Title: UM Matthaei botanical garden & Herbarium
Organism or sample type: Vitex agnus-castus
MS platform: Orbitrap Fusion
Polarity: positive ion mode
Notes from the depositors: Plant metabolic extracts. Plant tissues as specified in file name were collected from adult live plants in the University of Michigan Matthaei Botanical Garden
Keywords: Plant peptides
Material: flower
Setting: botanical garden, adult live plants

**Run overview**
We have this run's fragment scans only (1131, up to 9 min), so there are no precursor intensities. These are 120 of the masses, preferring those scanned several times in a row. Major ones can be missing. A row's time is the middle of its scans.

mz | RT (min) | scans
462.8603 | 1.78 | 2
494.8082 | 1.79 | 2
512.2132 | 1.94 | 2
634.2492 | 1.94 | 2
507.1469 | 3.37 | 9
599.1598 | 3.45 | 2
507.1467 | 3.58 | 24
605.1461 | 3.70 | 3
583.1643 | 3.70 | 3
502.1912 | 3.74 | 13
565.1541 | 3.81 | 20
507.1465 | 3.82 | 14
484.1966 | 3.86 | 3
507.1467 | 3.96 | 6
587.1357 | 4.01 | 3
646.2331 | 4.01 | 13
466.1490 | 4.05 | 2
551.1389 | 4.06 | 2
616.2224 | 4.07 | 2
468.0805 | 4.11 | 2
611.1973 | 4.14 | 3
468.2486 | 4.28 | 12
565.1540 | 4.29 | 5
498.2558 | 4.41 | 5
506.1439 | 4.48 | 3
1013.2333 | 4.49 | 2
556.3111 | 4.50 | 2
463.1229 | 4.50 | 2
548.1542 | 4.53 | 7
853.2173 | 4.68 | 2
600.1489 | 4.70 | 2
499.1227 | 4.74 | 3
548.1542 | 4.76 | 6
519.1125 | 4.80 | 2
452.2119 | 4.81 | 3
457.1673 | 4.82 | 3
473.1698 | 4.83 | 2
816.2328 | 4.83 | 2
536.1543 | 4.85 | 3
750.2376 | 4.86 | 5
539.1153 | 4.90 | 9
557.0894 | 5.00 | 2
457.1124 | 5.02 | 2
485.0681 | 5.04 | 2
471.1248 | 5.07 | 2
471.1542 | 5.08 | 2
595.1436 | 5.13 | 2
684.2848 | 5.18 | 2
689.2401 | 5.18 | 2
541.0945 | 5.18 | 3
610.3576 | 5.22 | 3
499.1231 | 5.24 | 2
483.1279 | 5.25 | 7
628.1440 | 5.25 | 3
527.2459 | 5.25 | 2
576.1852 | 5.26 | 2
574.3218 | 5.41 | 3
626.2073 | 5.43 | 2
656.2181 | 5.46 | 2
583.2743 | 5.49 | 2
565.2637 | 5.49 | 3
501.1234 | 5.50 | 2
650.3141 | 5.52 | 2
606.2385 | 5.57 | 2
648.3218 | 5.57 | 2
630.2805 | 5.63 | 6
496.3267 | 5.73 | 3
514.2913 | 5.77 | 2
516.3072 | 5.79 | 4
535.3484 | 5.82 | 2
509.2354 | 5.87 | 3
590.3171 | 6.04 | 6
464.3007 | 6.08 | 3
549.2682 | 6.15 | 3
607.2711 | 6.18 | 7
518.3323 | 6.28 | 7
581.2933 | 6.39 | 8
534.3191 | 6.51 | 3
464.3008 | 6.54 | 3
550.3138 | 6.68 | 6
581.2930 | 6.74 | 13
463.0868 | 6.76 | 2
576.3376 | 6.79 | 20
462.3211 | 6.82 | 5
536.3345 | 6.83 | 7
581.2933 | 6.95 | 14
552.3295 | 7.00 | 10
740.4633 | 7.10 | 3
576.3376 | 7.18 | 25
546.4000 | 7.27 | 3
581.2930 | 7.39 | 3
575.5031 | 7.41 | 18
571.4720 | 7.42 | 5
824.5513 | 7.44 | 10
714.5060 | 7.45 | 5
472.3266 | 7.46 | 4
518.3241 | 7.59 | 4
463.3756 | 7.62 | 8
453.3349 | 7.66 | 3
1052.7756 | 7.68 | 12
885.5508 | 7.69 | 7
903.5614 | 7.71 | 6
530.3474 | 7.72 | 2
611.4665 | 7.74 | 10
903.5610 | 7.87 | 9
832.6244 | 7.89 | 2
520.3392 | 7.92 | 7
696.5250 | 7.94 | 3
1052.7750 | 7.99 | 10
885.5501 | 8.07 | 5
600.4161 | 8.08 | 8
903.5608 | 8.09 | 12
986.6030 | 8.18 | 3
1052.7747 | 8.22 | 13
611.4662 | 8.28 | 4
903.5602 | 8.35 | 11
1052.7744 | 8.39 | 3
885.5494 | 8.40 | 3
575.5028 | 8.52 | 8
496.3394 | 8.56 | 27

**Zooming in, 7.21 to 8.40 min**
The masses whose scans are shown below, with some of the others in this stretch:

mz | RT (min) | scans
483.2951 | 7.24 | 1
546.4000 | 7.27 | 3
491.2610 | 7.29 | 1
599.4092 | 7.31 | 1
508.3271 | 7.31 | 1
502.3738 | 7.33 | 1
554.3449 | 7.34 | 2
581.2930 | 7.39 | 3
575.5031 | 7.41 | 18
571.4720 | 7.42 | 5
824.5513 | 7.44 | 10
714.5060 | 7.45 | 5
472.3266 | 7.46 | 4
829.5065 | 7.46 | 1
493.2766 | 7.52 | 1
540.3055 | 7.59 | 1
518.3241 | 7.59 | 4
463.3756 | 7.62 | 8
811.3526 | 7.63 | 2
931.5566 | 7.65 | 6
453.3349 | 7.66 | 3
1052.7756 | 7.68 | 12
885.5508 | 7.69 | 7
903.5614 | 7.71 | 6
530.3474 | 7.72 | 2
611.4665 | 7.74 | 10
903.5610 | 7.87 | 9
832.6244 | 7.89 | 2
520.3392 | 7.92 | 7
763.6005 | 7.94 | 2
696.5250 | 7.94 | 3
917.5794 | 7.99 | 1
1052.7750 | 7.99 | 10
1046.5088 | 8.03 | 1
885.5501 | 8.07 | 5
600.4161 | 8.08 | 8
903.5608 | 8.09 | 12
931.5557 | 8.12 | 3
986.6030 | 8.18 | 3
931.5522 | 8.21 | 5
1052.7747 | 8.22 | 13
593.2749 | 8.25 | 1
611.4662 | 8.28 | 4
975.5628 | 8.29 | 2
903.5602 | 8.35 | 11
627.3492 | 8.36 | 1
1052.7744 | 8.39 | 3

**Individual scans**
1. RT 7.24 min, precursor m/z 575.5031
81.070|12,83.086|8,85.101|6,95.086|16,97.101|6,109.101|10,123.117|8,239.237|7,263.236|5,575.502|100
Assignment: C37H67O4+; most likely C37H68O5 as [M+H-H2O]+. No structure assigned. A better scan would help confirm this.
Peak assignments:
  m/z 81.070 C6H9+
  m/z 83.086 C6H11+
  m/z 85.101 C6H13+
  m/z 95.086 C7H11+
  m/z 97.101 C7H13+
  m/z 109.101 C8H13+
  m/z 123.117 C9H15+
  m/z 239.237 C16H31O+
  m/z 263.236 C18H31O+
  m/z 575.502 C37H67O4+ (precursor)

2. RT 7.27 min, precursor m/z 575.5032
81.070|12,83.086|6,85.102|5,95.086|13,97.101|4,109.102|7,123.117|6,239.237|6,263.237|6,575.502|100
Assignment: C37H67O4+; most likely C37H68O5 as [M+H-H2O]+. No structure assigned. Likely class: Glycerolipids.
Peak assignments:
  m/z 81.070 C6H9+
  m/z 83.086 C6H11+
  m/z 85.102 C6H13+
  m/z 95.086 C7H11+
  m/z 97.101 C7H13+
  m/z 109.102 C8H13+
  m/z 123.117 C9H15+
  m/z 239.237 C16H31O+
  m/z 263.237 C18H31O+
  m/z 575.502 C37H67O4+ (precursor)

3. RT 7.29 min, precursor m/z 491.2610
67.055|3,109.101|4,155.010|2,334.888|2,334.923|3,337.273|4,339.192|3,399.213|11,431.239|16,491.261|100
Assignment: Tentative composition C25H40NaO8+.
Peak assignments:
  m/z 67.055 C5H7+
  m/z 109.101 C8H13+
  m/z 339.192 C20H28NaO3+
  m/z 399.213 C22H32NaO5+
  m/z 431.239 C23H36NaO6+
  m/z 491.261 C25H40NaO8+ (precursor)

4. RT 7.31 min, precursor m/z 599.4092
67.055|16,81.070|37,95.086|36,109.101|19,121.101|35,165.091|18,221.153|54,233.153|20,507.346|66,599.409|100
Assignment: Tentative composition C40H55O4+.
Peak assignments:
  m/z 67.055 C5H7+
  m/z 81.070 C6H9+
  m/z 95.086 C7H11+
  m/z 109.101 C8H13+
  m/z 121.101 C9H13+
  m/z 165.091 C10H13O2+
  m/z 221.153 C14H21O2+
  m/z 233.153 C15H21O2+
  m/z 507.346 C33H47O4+
  m/z 599.409 C40H55O4+ (precursor)

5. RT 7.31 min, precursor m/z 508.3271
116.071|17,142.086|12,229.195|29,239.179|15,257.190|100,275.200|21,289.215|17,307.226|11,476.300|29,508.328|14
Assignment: Tentative formulas, best first: C28H46NO7+, score 0.82. Under C28H46NO7+: fragment formulas: 476.300 C27H42NO6+, 307.226 C19H31O3+, 289.215 C19H29O2+, 275.200 C18H27O2+, 257.190 C18H25O+, 239.179 C18H23+, 229.195 C17H25+, 142.086 C7H12NO2+, 116.071 C5H10NO2+. Precursor loses CH4O to 476.300.

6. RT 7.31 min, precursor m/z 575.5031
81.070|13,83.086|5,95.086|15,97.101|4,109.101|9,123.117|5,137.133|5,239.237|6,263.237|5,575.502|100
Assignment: C37H67O4+; most likely C37H68O5 as [M+H-H2O]+. No structure assigned. Likely class: Glycerolipids.
Peak assignments:
  m/z 81.070 C6H9+
  m/z 83.086 C6H11+
  m/z 95.086 C7H11+
  m/z 97.101 C7H13+
  m/z 109.101 C8H13+
  m/z 123.117 C9H15+
  m/z 137.133 C10H17+
  m/z 239.237 C16H31O+
  m/z 263.237 C18H31O+
  m/z 575.502 C37H67O4+ (precursor)

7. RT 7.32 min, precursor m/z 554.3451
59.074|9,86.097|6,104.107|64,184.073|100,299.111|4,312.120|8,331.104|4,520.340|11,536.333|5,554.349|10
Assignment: Tentatively the lipid PC 18:0;O (C26H52NO9P, [M+H]+).
Peak assignments:
  m/z 86.097 C5H12N+
  m/z 104.107 C5H14NO+
  m/z 184.073 C5H15NO4P+
  m/z 312.120 C11H23NO7P+
  m/z 536.333 C26H51NO8P+
  m/z 554.349 C26H53NO9P+ (precursor)

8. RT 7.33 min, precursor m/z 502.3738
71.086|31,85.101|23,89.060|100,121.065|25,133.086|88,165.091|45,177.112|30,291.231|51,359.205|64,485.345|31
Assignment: C27H52NO7+; most likely C27H48O7 as [M+NH4]+. No structure assigned.
Structure candidates for C27H48O7 [M+NH4]+, most likely first:
  CCCCCCC(C)(C)c1ccc(OCCOCCOCCOCCOCCOCCO)cc1 (0.21)
  CCCCCCCCCc1ccc(OCCOCCOCCOCCOCCOCCO)cc1 (0.14)
  none of these (0.65)
Peak assignments:
  m/z 71.086 C5H11+
  m/z 85.101 C6H13+
  m/z 121.065 C8H9O+
  m/z 165.091 C10H13O2+

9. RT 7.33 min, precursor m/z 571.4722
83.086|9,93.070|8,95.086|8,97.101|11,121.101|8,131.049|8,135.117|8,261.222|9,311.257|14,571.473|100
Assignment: Tentative composition C37H63O4+.
Peak assignments:
  m/z 83.086 C6H11+
  m/z 93.070 C7H9+
  m/z 95.086 C7H11+
  m/z 97.101 C7H13+
  m/z 121.101 C9H13+
  m/z 131.049 C9H7O+
  m/z 135.117 C10H15+
  m/z 261.222 C18H29O+
  m/z 311.257 C19H35O3+
  m/z 571.473 C37H63O4+ (precursor)

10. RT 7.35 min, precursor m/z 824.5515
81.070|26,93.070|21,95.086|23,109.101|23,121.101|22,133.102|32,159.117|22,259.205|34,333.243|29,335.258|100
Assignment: Low-mass fragments fit 159.117 C12H15+, 133.102 C10H13+, 121.101 C9H13+, 109.101 C8H13+, 95.086 C7H11+, 93.070 C7H9+, 81.070 C6H9+.

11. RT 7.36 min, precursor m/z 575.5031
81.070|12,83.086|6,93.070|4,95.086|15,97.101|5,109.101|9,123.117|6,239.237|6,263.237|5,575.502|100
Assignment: C37H67O4+; most likely C37H68O5 as [M+H-H2O]+. No structure assigned. A better scan would help confirm this.
Peak assignments:
  m/z 81.070 C6H9+
  m/z 83.086 C6H11+
  m/z 93.070 C7H9+
  m/z 95.086 C7H11+
  m/z 97.101 C7H13+
  m/z 109.101 C8H13+
  m/z 123.117 C9H15+
  m/z 239.237 C16H31O+
  m/z 263.237 C18H31O+
  m/z 575.502 C37H67O4+ (precursor)

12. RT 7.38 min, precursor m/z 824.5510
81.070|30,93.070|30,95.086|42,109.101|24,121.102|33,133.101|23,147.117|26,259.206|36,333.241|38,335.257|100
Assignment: Low-mass fragments fit 147.117 C11H15+, 133.101 C10H13+, 121.102 C9H13+, 109.101 C8H13+, 95.086 C7H11+, 93.070 C7H9+, 81.070 C6H9+.

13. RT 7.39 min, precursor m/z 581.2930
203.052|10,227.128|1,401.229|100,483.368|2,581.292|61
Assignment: Tentative composition C28H46NaO11+.
Peak assignments:
  m/z 203.052 C6H12NaO6+
  m/z 401.229 C22H34NaO5+
  m/z 581.292 C28H46NaO11+ (precursor)

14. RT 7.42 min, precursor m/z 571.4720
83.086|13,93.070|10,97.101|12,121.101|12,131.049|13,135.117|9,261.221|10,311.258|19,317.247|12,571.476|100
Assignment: Tentative composition C37H63O4+.
Peak assignments:
  m/z 83.086 C6H11+
  m/z 93.070 C7H9+
  m/z 97.101 C7H13+
  m/z 121.101 C9H13+
  m/z 131.049 C9H7O+
  m/z 135.117 C10H15+
  m/z 261.221 C18H29O+
  m/z 311.258 C19H35O3+
  m/z 317.247 C21H33O2+
  m/z 571.476 C37H63O4+ (precursor)

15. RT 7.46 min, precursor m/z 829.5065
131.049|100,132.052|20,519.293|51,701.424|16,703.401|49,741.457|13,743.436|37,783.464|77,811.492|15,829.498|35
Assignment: Precursor loses C2H6O to 783.464.

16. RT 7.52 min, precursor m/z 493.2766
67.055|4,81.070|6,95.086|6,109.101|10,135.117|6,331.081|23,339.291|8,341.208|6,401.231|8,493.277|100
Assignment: Low-mass fragments fit 135.117 C10H15+, 109.101 C8H13+, 95.086 C7H11+, 81.070 C6H9+, 67.055 C5H7+.

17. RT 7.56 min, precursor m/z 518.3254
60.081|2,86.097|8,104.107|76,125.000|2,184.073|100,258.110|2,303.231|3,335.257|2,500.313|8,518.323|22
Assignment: Fragments are those of a lysophosphatidylcholine. Mass fits LPC 18:3, C26H48NO7P, as [M+H]+. The chain is known only by its carbons and double bonds.
Peak assignments:
  m/z 86.097 C5H12N+
  m/z 104.107 C5H14NO+
  m/z 184.073 C5H15NO4P+
  m/z 500.313 C26H47NO6P+
  m/z 518.323 C26H49NO7P+ (precursor)

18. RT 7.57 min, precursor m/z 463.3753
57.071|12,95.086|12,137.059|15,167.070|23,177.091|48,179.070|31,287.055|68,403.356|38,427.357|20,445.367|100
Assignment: C29H51O4+; most likely C29H50O4 as [M+H]+. No structure assigned.
Structure candidates for C29H50O4 [M+H]+, most likely first:
  Alpha-Tocospiro A, CC(=O)C1(O)C(C)=C(C)C(=O)C12CCC(C)(CCCC(C)CCCC(C)CCCC(C)C)O2 (0.09)
  CC1=C(C)C(=O)C2(CCC(C)(O)CCCC(C)CCCC(C)CCCC(C)C)OC2(C)C1=O (0.05)
  CC(=O)C12OC(C)(CCCC(C)CCCC(C)CCCC(C)C)CCC1(O)C(=O)C(C)=C2C (0.04)
  CC1=C(CCC(C)(O)CCCC(C)CCCC(C)CCCC(C)C)C(=O)C2(C)OC2(C)C1=O (0.04)
  none of these (0.78)
Peak assignments:
  m/z 57.071 C4H9+
  m/z 95.086 C7H11+
  m/z 137.059 C8H9O2+
  m/z 167.070 C9H11O3+
  m/z 177.091 C11H13O2+
  m/z 179.070 C10H11O3+
  m/z 403.356 C27H47O2+
  m/z 427.357 C29H47O2+
  m/z 445.367 C29H49O3+

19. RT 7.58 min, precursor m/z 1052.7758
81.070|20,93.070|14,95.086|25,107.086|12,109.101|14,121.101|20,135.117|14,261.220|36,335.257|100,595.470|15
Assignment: Low-mass fragments fit 135.117 C10H15+, 121.101 C9H13+, 109.101 C8H13+, 107.086 C8H11+, 95.086 C7H11+, 93.070 C7H9+, 81.070 C6H9+.

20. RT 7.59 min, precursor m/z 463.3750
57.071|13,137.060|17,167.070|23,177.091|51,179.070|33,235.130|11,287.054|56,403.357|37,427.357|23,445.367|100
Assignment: C29H51O4+; most likely C29H50O4 as [M+H]+. No structure assigned.
Structure candidates for C29H50O4 [M+H]+, most likely first:
  Alpha-Tocospiro A, CC(=O)C1(O)C(C)=C(C)C(=O)C12CCC(C)(CCCC(C)CCCC(C)CCCC(C)C)O2 (0.09)
  CC1=C(C)C(=O)C2(CCC(C)(O)CCCC(C)CCCC(C)CCCC(C)C)OC2(C)C1=O (0.05)
  CC(=O)C12OC(C)(CCCC(C)CCCC(C)CCCC(C)C)CCC1(O)C(=O)C(C)=C2C (0.04)
  CC1=C(CCC(C)(O)CCCC(C)CCCC(C)CCCC(C)C)C(=O)C2(C)OC2(C)C1=O (0.04)
  none of these (0.78)
Peak assignments:
  m/z 57.071 C4H9+
  m/z 137.060 C8H9O2+
  m/z 167.070 C9H11O3+
  m/z 177.091 C11H13O2+
  m/z 179.070 C10H11O3+
  m/z 403.357 C27H47O2+
  m/z 427.357 C29H47O2+
  m/z 445.367 C29H49O3+

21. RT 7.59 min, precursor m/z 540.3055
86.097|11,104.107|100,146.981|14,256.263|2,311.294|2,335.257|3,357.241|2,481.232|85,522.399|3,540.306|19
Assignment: Elutes with scan 17, and together they fit one molecule, C26H48NO7P, as [M+H]+ there and [M+Na]+ here. So this ion is probably C26H48NNaO7P+.
Peak assignments:
  m/z 86.097 C5H12N+
  m/z 104.107 C5H14NO+
  m/z 146.981 C2H5NaO4P+
  m/z 481.232 C23H39NaO7P+
  m/z 540.306 C26H48NNaO7P+ (precursor)

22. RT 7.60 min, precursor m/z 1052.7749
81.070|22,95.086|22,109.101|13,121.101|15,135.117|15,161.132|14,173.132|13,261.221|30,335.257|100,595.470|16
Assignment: Low-mass fragments fit 173.132 C13H17+, 161.132 C12H17+, 135.117 C10H15+, 121.101 C9H13+, 109.101 C8H13+, 95.086 C7H11+, 81.070 C6H9+.

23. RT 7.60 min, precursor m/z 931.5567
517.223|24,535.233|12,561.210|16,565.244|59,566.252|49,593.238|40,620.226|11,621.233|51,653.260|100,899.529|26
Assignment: Tentative composition C56H75N4O8+.
Structure candidates for C56H74N4O8 [M+H]+, most likely first:
  C=CC1=C(C)C2=NC1=CC1=NC(=C(CC)C1=CO)C=C1N=C3C(=C1C)C(=O)OC(OC)(C(=O)OC)C3=C1NC(=C2)C(C)C1CCC(=O)OCC=C(C)CCCC(C)CCCC(C)CCCC(C)C (0.16)
  C=CC1=C(C)C2=NC1=CC1=NC(=C(CC)C1=CO)C=C1N=C(C(C(=O)OC)=C1C)C(C(=O)C(=O)OC)=C1NC(=C2)C(C)C1CCC(=O)OCC=C(C)CCCC(C)CCCC(C)CCCC(C)C (0.13)
  none of these (0.71)
Peak assignments:
  m/z 561.210 C30H31N3O8+•
  m/z 565.244 C33H33N4O5+
  m/z 593.238 C34H33N4O6+
  m/z 620.226 C37H34NO8+
  m/z 621.233 C35H33N4O7+
  m/z 653.260 C36H37N4O8+
  m/z 899.529 C55H71N4O7+

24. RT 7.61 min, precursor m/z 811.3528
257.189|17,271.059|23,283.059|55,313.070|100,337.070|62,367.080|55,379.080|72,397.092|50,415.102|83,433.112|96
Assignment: Unknown.

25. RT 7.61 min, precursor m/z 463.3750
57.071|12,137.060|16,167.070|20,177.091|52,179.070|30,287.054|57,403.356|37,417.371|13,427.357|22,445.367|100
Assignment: C29H51O4+; most likely C29H50O4 as [M+H]+. No structure assigned.
Structure candidates for C29H50O4 [M+H]+, most likely first:
  Alpha-Tocospiro A, CC(=O)C1(O)C(C)=C(C)C(=O)C12CCC(C)(CCCC(C)CCCC(C)CCCC(C)C)O2 (0.09)
  CC1=C(C)C(=O)C2(CCC(C)(O)CCCC(C)CCCC(C)CCCC(C)C)OC2(C)C1=O (0.05)
  CC(=O)C12OC(C)(CCCC(C)CCCC(C)CCCC(C)C)CCC1(O)C(=O)C(C)=C2C (0.04)
  CC1=C(CCC(C)(O)CCCC(C)CCCC(C)CCCC(C)C)C(=O)C2(C)OC2(C)C1=O (0.04)
  none of these (0.78)
Peak assignments:
  m/z 57.071 C4H9+
  m/z 137.060 C8H9O2+
  m/z 167.070 C9H11O3+
  m/z 177.091 C11H13O2+
  m/z 179.070 C10H11O3+
  m/z 403.356 C27H47O2+
  m/z 417.371 C28H49O2+
  m/z 427.357 C29H47O2+
  m/z 445.367 C29H49O3+

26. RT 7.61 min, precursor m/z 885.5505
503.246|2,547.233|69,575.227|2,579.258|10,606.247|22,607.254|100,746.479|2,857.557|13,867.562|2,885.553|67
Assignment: [M+H]+ of C55H72N4O6; a weak lead is Pheophytin-b, C=Cc1c(C)c2cc3nc(c4c5[nH]c(cc6nc(cc1[nH]2)C(C=O)=C6CC)c(C)c5C(=O)C4C(=O)OC)C(CCC(=O)OCC=C(C)CCCC(C)CCCC(C)CCCC(C)C)C3C or something close to it. Likely class: Tetrapyrroles and derivatives.
Peak assignments:
  m/z 547.233 C33H31N4O4+
  m/z 579.258 C34H35N4O5+
  m/z 606.247 C35H34N4O6+•
  m/z 607.254 C35H35N4O6+
  m/z 857.557 C54H73N4O5+
  m/z 885.553 C55H73N4O6+ (precursor)

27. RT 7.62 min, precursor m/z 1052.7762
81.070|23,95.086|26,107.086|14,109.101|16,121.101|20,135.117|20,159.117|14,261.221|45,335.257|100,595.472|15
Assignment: Low-mass fragments fit 159.117 C12H15+, 135.117 C10H15+, 121.101 C9H13+, 109.101 C8H13+, 107.086 C8H11+, 95.086 C7H11+, 81.070 C6H9+.

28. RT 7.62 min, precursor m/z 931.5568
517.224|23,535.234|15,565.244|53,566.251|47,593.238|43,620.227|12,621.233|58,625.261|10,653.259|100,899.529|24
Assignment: Tentative composition C56H75N4O8+.
Structure candidates for C56H74N4O8 [M+H]+, most likely first:
  C=CC1=C(C)C2=NC1=CC1=NC(=C(CC)C1=CO)C=C1N=C3C(=C1C)C(=O)OC(OC)(C(=O)OC)C3=C1NC(=C2)C(C)C1CCC(=O)OCC=C(C)CCCC(C)CCCC(C)CCCC(C)C (0.16)
  C=CC1=C(C)C2=NC1=CC1=NC(=C(CC)C1=CO)C=C1N=C(C(C(=O)OC)=C1C)C(C(=O)C(=O)OC)=C1NC(=C2)C(C)C1CCC(=O)OCC=C(C)CCCC(C)CCCC(C)CCCC(C)C (0.13)
  none of these (0.71)
Peak assignments:
  m/z 565.244 C33H33N4O5+
  m/z 566.251 C30H36N3O8+
  m/z 593.238 C34H33N4O6+
  m/z 620.227 C37H34NO8+
  m/z 621.233 C35H33N4O7+
  m/z 653.259 C36H37N4O8+
  m/z 899.529 C55H71N4O7+

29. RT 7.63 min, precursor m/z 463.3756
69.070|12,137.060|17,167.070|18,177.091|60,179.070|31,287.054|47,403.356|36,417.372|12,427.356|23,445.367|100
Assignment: C29H51O4+; most likely C29H50O4 as [M+H]+. No structure assigned.
Structure candidates for C29H50O4 [M+H]+, most likely first:
  Alpha-Tocospiro A, CC(=O)C1(O)C(C)=C(C)C(=O)C12CCC(C)(CCCC(C)CCCC(C)CCCC(C)C)O2 (0.09)
  CC1=C(C)C(=O)C2(CCC(C)(O)CCCC(C)CCCC(C)CCCC(C)C)OC2(C)C1=O (0.05)
  CC(=O)C12OC(C)(CCCC(C)CCCC(C)CCCC(C)C)CCC1(O)C(=O)C(C)=C2C (0.04)
  CC1=C(CCC(C)(O)CCCC(C)CCCC(C)CCCC(C)C)C(=O)C2(C)OC2(C)C1=O (0.04)
  none of these (0.78)
Peak assignments:
  m/z 69.070 C5H9+
  m/z 137.060 C8H9O2+
  m/z 167.070 C9H11O3+
  m/z 177.091 C11H13O2+
  m/z 179.070 C10H11O3+
  m/z 403.356 C27H47O2+
  m/z 417.372 C28H49O2+
  m/z 427.356 C29H47O2+
  m/z 445.367 C29H49O3+

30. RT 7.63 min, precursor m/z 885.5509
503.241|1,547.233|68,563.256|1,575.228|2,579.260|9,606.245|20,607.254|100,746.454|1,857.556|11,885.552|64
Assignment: [M+H]+ of C55H72N4O6; a weak lead is Pheophytin-b, C=Cc1c(C)c2cc3nc(c4c5[nH]c(cc6nc(cc1[nH]2)C(C=O)=C6CC)c(C)c5C(=O)C4C(=O)OC)C(CCC(=O)OCC=C(C)CCCC(C)CCCC(C)CCCC(C)C)C3C or something close to it. Likely class: Tetrapyrroles and derivatives.
Peak assignments:
  m/z 547.233 C33H31N4O4+
  m/z 579.260 C34H35N4O5+
  m/z 606.245 C35H34N4O6+•
  m/z 607.254 C35H35N4O6+
  m/z 857.556 C54H73N4O5+
  m/z 885.552 C55H73N4O6+ (precursor)

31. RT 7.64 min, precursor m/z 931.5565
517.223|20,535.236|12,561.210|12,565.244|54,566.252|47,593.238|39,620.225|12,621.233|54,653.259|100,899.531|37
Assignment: Tentative composition C56H75N4O8+.
Structure candidates for C56H74N4O8 [M+H]+, most likely first:
  C=CC1=C(C)C2=NC1=CC1=NC(=C(CC)C1=CO)C=C1N=C3C(=C1C)C(=O)OC(OC)(C(=O)OC)C3=C1NC(=C2)C(C)C1CCC(=O)OCC=C(C)CCCC(C)CCCC(C)CCCC(C)C (0.16)
  C=CC1=C(C)C2=NC1=CC1=NC(=C(CC)C1=CO)C=C1N=C(C(C(=O)OC)=C1C)C(C(=O)C(=O)OC)=C1NC(=C2)C(C)C1CCC(=O)OCC=C(C)CCCC(C)CCCC(C)CCCC(C)C (0.13)
  none of these (0.71)
Peak assignments:
  m/z 561.210 C30H31N3O8+•
  m/z 565.244 C33H33N4O5+
  m/z 593.238 C34H33N4O6+
  m/z 620.225 C35H32N4O7+•
  m/z 621.233 C35H33N4O7+
  m/z 653.259 C36H37N4O8+
  m/z 899.531 C55H71N4O7+

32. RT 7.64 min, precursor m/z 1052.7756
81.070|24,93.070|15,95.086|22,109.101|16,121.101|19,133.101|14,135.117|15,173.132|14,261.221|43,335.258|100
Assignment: Low-mass fragments fit 173.132 C13H17+, 135.117 C10H15+, 133.101 C10H13+, 121.101 C9H13+, 109.101 C8H13+, 95.086 C7H11+, 93.070 C7H9+, 81.070 C6H9+.

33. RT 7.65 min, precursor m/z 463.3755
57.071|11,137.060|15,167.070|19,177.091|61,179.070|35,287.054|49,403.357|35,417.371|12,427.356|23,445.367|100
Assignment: C29H51O4+; most likely C29H50O4 as [M+H]+. No structure assigned.
Structure candidates for C29H50O4 [M+H]+, most likely first:
  CC1=C(C)C(=O)C2(CCC(C)(O)CCCC(C)CCCC(C)CCCC(C)C)OC2(C)C1=O (0.12)
  Alpha-Tocospiro A, CC(=O)C1(O)C(C)=C(C)C(=O)C12CCC(C)(CCCC(C)CCCC(C)CCCC(C)C)O2 (0.11)
  CC1=C(CCC(C)(O)CCCC(C)CCCC(C)CCCC(C)C)C(=O)C2(C)OC2(C)C1=O (0.11)
  CC(=O)C12OC(C)(CCCC(C)CCCC(C)CCCC(C)C)CCC1(O)C(=O)C(C)=C2C (0.05)
  CC1=C2CCC(C)(CCCC(C)CCCC(C)CCCC(C)C)OC23OC3(C)C(C)(O)C1=O (0.03)
  none of these (0.58)
Peak assignments:
  m/z 57.071 C4H9+
  m/z 137.060 C8H9O2+
  m/z 167.070 C9H11O3+
  m/z 177.091 C11H13O2+
  m/z 179.070 C10H11O3+
  m/z 403.357 C27H47O2+
  m/z 417.371 C28H49O2+
  m/z 427.356 C29H47O2+
  m/z 445.367 C29H49O3+

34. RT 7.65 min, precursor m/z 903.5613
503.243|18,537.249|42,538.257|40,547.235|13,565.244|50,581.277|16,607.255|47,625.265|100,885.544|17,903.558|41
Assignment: [M+H]+ of C55H74N4O7; a weak lead is C=Cc1c(C)c2cc3nc(c4c5nc(cc6[nH]c(cc1[nH]2)c(C)c6CC)C(C)=C5C(=O)OC4(O)C(=O)OC)C(CCC(=O)OCC=C(C)CCCC(C)CCCC(C)CCCC(C)C)C3C or something close to it. Likely class: Tetrapyrroles and derivatives.
Peak assignments:
  m/z 537.249 C32H33N4O4+
  m/z 547.235 C33H31N4O4+
  m/z 565.244 C33H33N4O5+
  m/z 581.277 C34H37N4O5+
  m/z 607.255 C35H35N4O6+
  m/z 625.265 C35H37N4O7+
  m/z 903.558 C55H75N4O7+ (precursor)

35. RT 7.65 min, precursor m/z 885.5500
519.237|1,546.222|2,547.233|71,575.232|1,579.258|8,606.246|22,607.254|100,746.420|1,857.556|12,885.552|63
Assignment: Elutes with scan 34, and the two masses fit one molecule, C55H74N4O7, as [M+H]+ there and [M+H-H2O]+ here. Going by this scan only: [M+H]+ of C55H72N4O6; a weak lead is Pheophytin-b, C=Cc1c(C)c2cc3nc(c4c5[nH]c(cc6nc(cc1[nH]2)C(C=O)=C6CC)c(C)c5C(=O)C4C(=O)OC)C(CCC(=O)OCC=C(C)CCCC(C)CCCC(C)CCCC(C)C)C3C or something close to it.
Peak assignments:
  m/z 547.233 C33H31N4O4+
  m/z 579.258 C34H35N4O5+
  m/z 606.246 C35H34N4O6+•
  m/z 607.254 C35H35N4O6+
  m/z 857.556 C54H73N4O5+
  m/z 885.552 C55H73N4O6+ (precursor)

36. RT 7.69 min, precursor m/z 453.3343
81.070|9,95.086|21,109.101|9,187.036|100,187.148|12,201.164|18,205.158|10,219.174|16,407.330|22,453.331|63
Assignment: Tentative formulas, best first: C23H50O6P+, score 0.84; C28H46NaO3+, score 0.10. The first would be C23H49O6P as [M+H]+. Under C23H50O6P+: fragments: 407.330 C22H48O4P+, 219.174 C15H23O+, 205.158 C14H21O+, 201.164 C15H21+, 187.148 C14H19+, 187.036 C4H12O6P+, 109.101 C8H13+, 95.086 C7H11+, 81.070 C6H9+. Precursor loses CH2O2 to 407.330.

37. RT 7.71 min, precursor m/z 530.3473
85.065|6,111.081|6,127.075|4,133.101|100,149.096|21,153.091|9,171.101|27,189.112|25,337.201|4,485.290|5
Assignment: C31H48NO6+; most likely C31H44O6 as [M+NH4]+. No structure assigned.
Peak assignments:
  m/z 85.065 C5H9O+
  m/z 111.081 C7H11O+
  m/z 133.101 C10H13+
  m/z 149.096 C10H13O+
  m/z 153.091 C9H13O2+
  m/z 171.101 C9H15O3+
  m/z 189.112 C9H17O4+
  m/z 337.201 C19H29O5+
  m/z 485.290 C29H41O6+

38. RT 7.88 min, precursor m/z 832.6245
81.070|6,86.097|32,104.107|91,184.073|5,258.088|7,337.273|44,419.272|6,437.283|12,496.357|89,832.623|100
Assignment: Low-mass fragments fit 104.107 C5H14NO+, 86.097 C5H12N+, 81.070 C6H9+.

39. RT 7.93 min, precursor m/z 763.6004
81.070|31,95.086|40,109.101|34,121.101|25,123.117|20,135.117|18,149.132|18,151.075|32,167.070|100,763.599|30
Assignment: Low-mass fragments fit 149.132 C11H17+, 135.117 C10H15+, 123.117 C9H15+, 121.101 C9H13+, 109.101 C8H13+, 95.086 C7H11+, 81.070 C6H9+.

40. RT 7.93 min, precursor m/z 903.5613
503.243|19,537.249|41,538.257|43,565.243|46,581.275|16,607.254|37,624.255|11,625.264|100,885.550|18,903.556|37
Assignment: [M+H]+ of C55H74N4O7; a weak lead is C=Cc1c(C)c2cc3nc(c4c5nc(cc6[nH]c(cc1[nH]2)c(C)c6CC)C(C)=C5C(=O)OC4(O)C(=O)OC)C(CCC(=O)OCC=C(C)CCCC(C)CCCC(C)CCCC(C)C)C3C or something close to it.
Peak assignments:
  m/z 537.249 C32H33N4O4+
  m/z 565.243 C33H33N4O5+
  m/z 581.275 C34H37N4O5+
  m/z 607.254 C35H35N4O6+
  m/z 625.264 C35H37N4O7+
  m/z 885.550 C55H73N4O6+
  m/z 903.556 C55H75N4O7+ (precursor)

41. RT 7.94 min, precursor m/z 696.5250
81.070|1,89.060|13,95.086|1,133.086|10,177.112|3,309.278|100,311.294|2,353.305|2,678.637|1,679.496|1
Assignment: [M+NH4]+ of C36H70O11; a weak lead is CCCCCCCCC=CCCCCCCCC(=O)OCCOCCOCCOCCOCCOCCOCCOCCOCCO or something close to it. Likely class: Fatty Acyls.
Peak assignments:
  m/z 89.060 C4H9O2+
  m/z 133.086 C6H13O3+
  m/z 309.278 C20H37O2+

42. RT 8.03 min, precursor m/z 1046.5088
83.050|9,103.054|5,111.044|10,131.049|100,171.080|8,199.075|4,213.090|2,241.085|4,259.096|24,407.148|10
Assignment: Low-mass fragments fit 111.044 C6H7O2+, 83.050 C5H7O+.

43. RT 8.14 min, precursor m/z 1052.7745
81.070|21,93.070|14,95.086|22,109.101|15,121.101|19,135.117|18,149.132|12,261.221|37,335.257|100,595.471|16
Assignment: Low-mass fragments fit 149.132 C11H17+, 135.117 C10H15+, 121.101 C9H13+, 109.101 C8H13+, 95.086 C7H11+, 93.070 C7H9+, 81.070 C6H9+.

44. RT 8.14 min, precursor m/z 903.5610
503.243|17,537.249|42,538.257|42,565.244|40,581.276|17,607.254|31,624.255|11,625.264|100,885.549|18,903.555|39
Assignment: [M+H]+ of C55H74N4O7; a weak lead is C=Cc1c(C)c2cc3nc(c4c5nc(cc6[nH]c(cc1[nH]2)c(C)c6CC)C(C)=C5C(=O)OC4(O)C(=O)OC)C(CCC(=O)OCC=C(C)CCCC(C)CCCC(C)CCCC(C)C)C3C or something close to it.
Peak assignments:
  m/z 537.249 C32H33N4O4+
  m/z 565.244 C33H33N4O5+
  m/z 581.276 C34H37N4O5+
  m/z 607.254 C35H35N4O6+
  m/z 624.255 C35H36N4O7+•
  m/z 625.264 C35H37N4O7+
  m/z 885.549 C55H73N4O6+
  m/z 903.555 C55H75N4O7+ (precursor)

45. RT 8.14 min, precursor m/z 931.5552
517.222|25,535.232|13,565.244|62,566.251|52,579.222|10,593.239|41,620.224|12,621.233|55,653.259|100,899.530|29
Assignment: Tentative composition C56H75N4O8+.
Structure candidates for C56H74N4O8 [M+H]+, most likely first:
  C=CC1=C(C)C2=NC1=CC1=NC(=C(CC)C1=CO)C=C1N=C3C(=C1C)C(=O)OC(OC)(C(=O)OC)C3=C1NC(=C2)C(C)C1CCC(=O)OCC=C(C)CCCC(C)CCCC(C)CCCC(C)C (0.16)
  C=CC1=C(C)C2=NC1=CC1=NC(=C(CC)C1=CO)C=C1N=C(C(C(=O)OC)=C1C)C(C(=O)C(=O)OC)=C1NC(=C2)C(C)C1CCC(=O)OCC=C(C)CCCC(C)CCCC(C)CCCC(C)C (0.13)
  none of these (0.71)
Peak assignments:
  m/z 565.244 C33H33N4O5+
  m/z 579.222 C33H31N4O6+
  m/z 593.239 C34H33N4O6+
  m/z 620.224 C35H32N4O7+•
  m/z 621.233 C35H33N4O7+
  m/z 653.259 C36H37N4O8+
  m/z 899.530 C55H71N4O7+

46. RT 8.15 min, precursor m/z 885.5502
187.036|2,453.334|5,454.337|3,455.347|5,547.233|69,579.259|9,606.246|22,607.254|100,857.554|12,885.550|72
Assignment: Elutes with scan 44, and the two masses fit one molecule, C55H74N4O7, as [M+H]+ there and [M+H-H2O]+ here. Without that clue: [M+H]+ of C55H72N4O6; a weak lead is Pheophytin-b, C=Cc1c(C)c2cc3nc(c4c5[nH]c(cc6nc(cc1[nH]2)C(C=O)=C6CC)c(C)c5C(=O)C4C(=O)OC)C(CCC(=O)OCC=C(C)CCCC(C)CCCC(C)CCCC(C)C)C3C or something close to it. A better scan would help confirm this.
Peak assignments:
  m/z 453.334 C25H45N2O5+
  m/z 455.347 C25H47N2O5+
  m/z 547.233 C33H31N4O4+
  m/z 579.259 C34H35N4O5+
  m/z 606.246 C35H34N4O6+•
  m/z 607.254 C35H35N4O6+
  m/z 857.554 C54H73N4O5+
  m/z 885.550 C55H73N4O6+ (precursor)

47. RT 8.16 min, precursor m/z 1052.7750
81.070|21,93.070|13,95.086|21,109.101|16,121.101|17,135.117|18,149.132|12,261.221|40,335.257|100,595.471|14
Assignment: Low-mass fragments fit 149.132 C11H17+, 135.117 C10H15+, 121.101 C9H13+, 109.101 C8H13+, 95.086 C7H11+, 93.070 C7H9+, 81.070 C6H9+.

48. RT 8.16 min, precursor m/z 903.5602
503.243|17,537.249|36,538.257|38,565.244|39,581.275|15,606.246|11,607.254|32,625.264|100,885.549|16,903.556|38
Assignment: [M+H]+ of C55H74N4O7; a weak lead is C=Cc1c(C)c2cc3nc(c4c5nc(cc6[nH]c(cc1[nH]2)c(C)c6CC)C(C)=C5C(=O)OC4(O)C(=O)OC)C(CCC(=O)OCC=C(C)CCCC(C)CCCC(C)CCCC(C)C)C3C or something close to it.
Peak assignments:
  m/z 537.249 C32H33N4O4+
  m/z 565.244 C33H33N4O5+
  m/z 581.275 C34H37N4O5+
  m/z 606.246 C37H36NO7+
  m/z 607.254 C35H35N4O6+
  m/z 625.264 C35H37N4O7+
  m/z 885.549 C55H73N4O6+
  m/z 903.556 C55H75N4O7+ (precursor)

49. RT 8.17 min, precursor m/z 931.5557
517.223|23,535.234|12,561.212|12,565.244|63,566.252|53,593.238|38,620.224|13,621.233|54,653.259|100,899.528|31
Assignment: Tentative composition C56H75N4O8+.
Structure candidates for C56H74N4O8 [M+H]+, most likely first:
  C=CC1=C(C)C2=NC1=CC1=NC(=C(CC)C1=CO)C=C1N=C3C(=C1C)C(=O)OC(OC)(C(=O)OC)C3=C1NC(=C2)C(C)C1CCC(=O)OCC=C(C)CCCC(C)CCCC(C)CCCC(C)C (0.16)
  C=CC1=C(C)C2=NC1=CC1=NC(=C(CC)C1=CO)C=C1N=C(C(C(=O)OC)=C1C)C(C(=O)C(=O)OC)=C1NC(=C2)C(C)C1CCC(=O)OCC=C(C)CCCC(C)CCCC(C)CCCC(C)C (0.13)
  none of these (0.71)
Peak assignments:
  m/z 561.212 C33H29N4O5+
  m/z 565.244 C33H33N4O5+
  m/z 593.238 C34H33N4O6+
  m/z 620.224 C35H32N4O7+•
  m/z 621.233 C35H33N4O7+
  m/z 653.259 C36H37N4O8+
  m/z 899.528 C55H71N4O7+

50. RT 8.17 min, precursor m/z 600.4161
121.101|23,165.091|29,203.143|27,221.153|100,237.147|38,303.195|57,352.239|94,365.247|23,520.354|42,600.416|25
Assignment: Low-mass fragments fit 121.101 C9H13+.

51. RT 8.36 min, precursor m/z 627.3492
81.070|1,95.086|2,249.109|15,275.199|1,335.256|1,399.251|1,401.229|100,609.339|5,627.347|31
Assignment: Tentative composition C33H54O9P+. What was isolated is the M+2 isotope of that ion.

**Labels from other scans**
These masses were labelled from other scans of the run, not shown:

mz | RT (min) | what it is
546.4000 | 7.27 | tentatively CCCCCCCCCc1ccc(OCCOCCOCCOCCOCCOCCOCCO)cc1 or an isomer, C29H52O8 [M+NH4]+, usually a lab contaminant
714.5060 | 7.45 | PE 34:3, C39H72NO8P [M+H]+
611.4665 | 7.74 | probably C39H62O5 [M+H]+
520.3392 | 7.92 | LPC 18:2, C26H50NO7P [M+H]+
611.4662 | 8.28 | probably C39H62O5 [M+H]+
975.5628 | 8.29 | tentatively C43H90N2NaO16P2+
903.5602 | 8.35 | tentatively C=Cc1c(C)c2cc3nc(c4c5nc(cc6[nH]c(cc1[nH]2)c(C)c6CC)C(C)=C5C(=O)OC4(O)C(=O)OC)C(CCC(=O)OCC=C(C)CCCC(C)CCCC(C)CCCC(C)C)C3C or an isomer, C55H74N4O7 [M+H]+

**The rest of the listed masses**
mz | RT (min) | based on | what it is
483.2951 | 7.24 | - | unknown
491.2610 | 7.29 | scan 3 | tentatively C25H40NaO8+
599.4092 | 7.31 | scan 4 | tentatively C40H55O4+
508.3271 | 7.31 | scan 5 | unknown
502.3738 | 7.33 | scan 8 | probably C27H48O7 [M+NH4]+
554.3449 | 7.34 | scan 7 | tentatively PC 18:0;O, C26H52NO9P [M+H]+
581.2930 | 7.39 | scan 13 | tentatively C28H46NaO11+
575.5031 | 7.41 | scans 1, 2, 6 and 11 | probably C37H68O5 [M+H-H2O]+
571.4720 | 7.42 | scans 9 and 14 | tentatively C37H63O4+
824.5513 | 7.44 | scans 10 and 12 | unknown
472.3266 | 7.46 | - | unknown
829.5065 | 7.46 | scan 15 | unknown
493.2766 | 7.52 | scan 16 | unknown
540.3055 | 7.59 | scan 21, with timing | probably [M+Na]+ of the molecule that gives 518.3241 (LPC 18:3)
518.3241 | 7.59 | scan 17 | LPC 18:3, C26H48NO7P [M+H]+
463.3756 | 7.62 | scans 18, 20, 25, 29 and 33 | probably C29H50O4 [M+H]+
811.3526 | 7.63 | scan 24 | unknown
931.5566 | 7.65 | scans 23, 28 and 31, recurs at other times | tentatively C56H75N4O8+ (perhaps background, or a peak's tail)
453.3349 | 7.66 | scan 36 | unknown
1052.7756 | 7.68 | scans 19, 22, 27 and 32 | unknown
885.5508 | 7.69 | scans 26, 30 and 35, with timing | tentatively Pheophytin-b or an isomer, C55H72N4O6 [M+H]+, though it may just be [M+H-H2O]+ of the molecule that gives 903.5614 (C55H74N4O7)
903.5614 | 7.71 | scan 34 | tentatively C=Cc1c(C)c2cc3nc(c4c5nc(cc6[nH]c(cc1[nH]2)c(C)c6CC)C(C)=C5C(=O)OC4(O)C(=O)OC)C(CCC(=O)OCC=C(C)CCCC(C)CCCC(C)CCCC(C)C)C3C or an isomer, C55H74N4O7 [M+H]+
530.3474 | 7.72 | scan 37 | probably C31H44O6 [M+NH4]+
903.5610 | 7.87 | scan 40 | tentatively C=Cc1c(C)c2cc3nc(c4c5nc(cc6[nH]c(cc1[nH]2)c(C)c6CC)C(C)=C5C(=O)OC4(O)C(=O)OC)C(CCC(=O)OCC=C(C)CCCC(C)CCCC(C)CCCC(C)C)C3C or an isomer, C55H74N4O7 [M+H]+
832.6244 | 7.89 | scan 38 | unknown
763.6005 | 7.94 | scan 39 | unknown
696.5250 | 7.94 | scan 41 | tentatively CCCCCCCCC=CCCCCCCCC(=O)OCCOCCOCCOCCOCCOCCOCCOCCOCCO or an isomer, C36H70O11 [M+NH4]+, usually a lab contaminant
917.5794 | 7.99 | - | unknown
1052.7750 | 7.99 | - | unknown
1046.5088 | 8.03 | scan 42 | unknown
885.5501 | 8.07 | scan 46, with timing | tentatively Pheophytin-b or an isomer, C55H72N4O6 [M+H]+, though it may just be [M+H-H2O]+ of the molecule that gives 903.5608 (C55H74N4O7)
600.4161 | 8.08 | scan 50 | unknown
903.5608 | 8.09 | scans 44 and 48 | tentatively C=Cc1c(C)c2cc3nc(c4c5nc(cc6[nH]c(cc1[nH]2)c(C)c6CC)C(C)=C5C(=O)OC4(O)C(=O)OC)C(CCC(=O)OCC=C(C)CCCC(C)CCCC(C)CCCC(C)C)C3C or an isomer, C55H74N4O7 [M+H]+
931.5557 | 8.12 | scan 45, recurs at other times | tentatively C56H75N4O8+ (perhaps background, or a peak's tail)
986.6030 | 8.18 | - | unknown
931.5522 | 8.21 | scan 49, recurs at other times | tentatively C56H75N4O8+ (perhaps background, or a peak's tail)
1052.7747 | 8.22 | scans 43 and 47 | unknown
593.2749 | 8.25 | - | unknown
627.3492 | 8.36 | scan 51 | perhaps an isotope peak of C33H54O9P+
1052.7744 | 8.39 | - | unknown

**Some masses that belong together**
- At 7.59 min, 2 masses probably come from one molecule, LPC 18:3 (C26H48NO7P): 518.3241 [M+H]+ and 540.3055 [M+Na]+.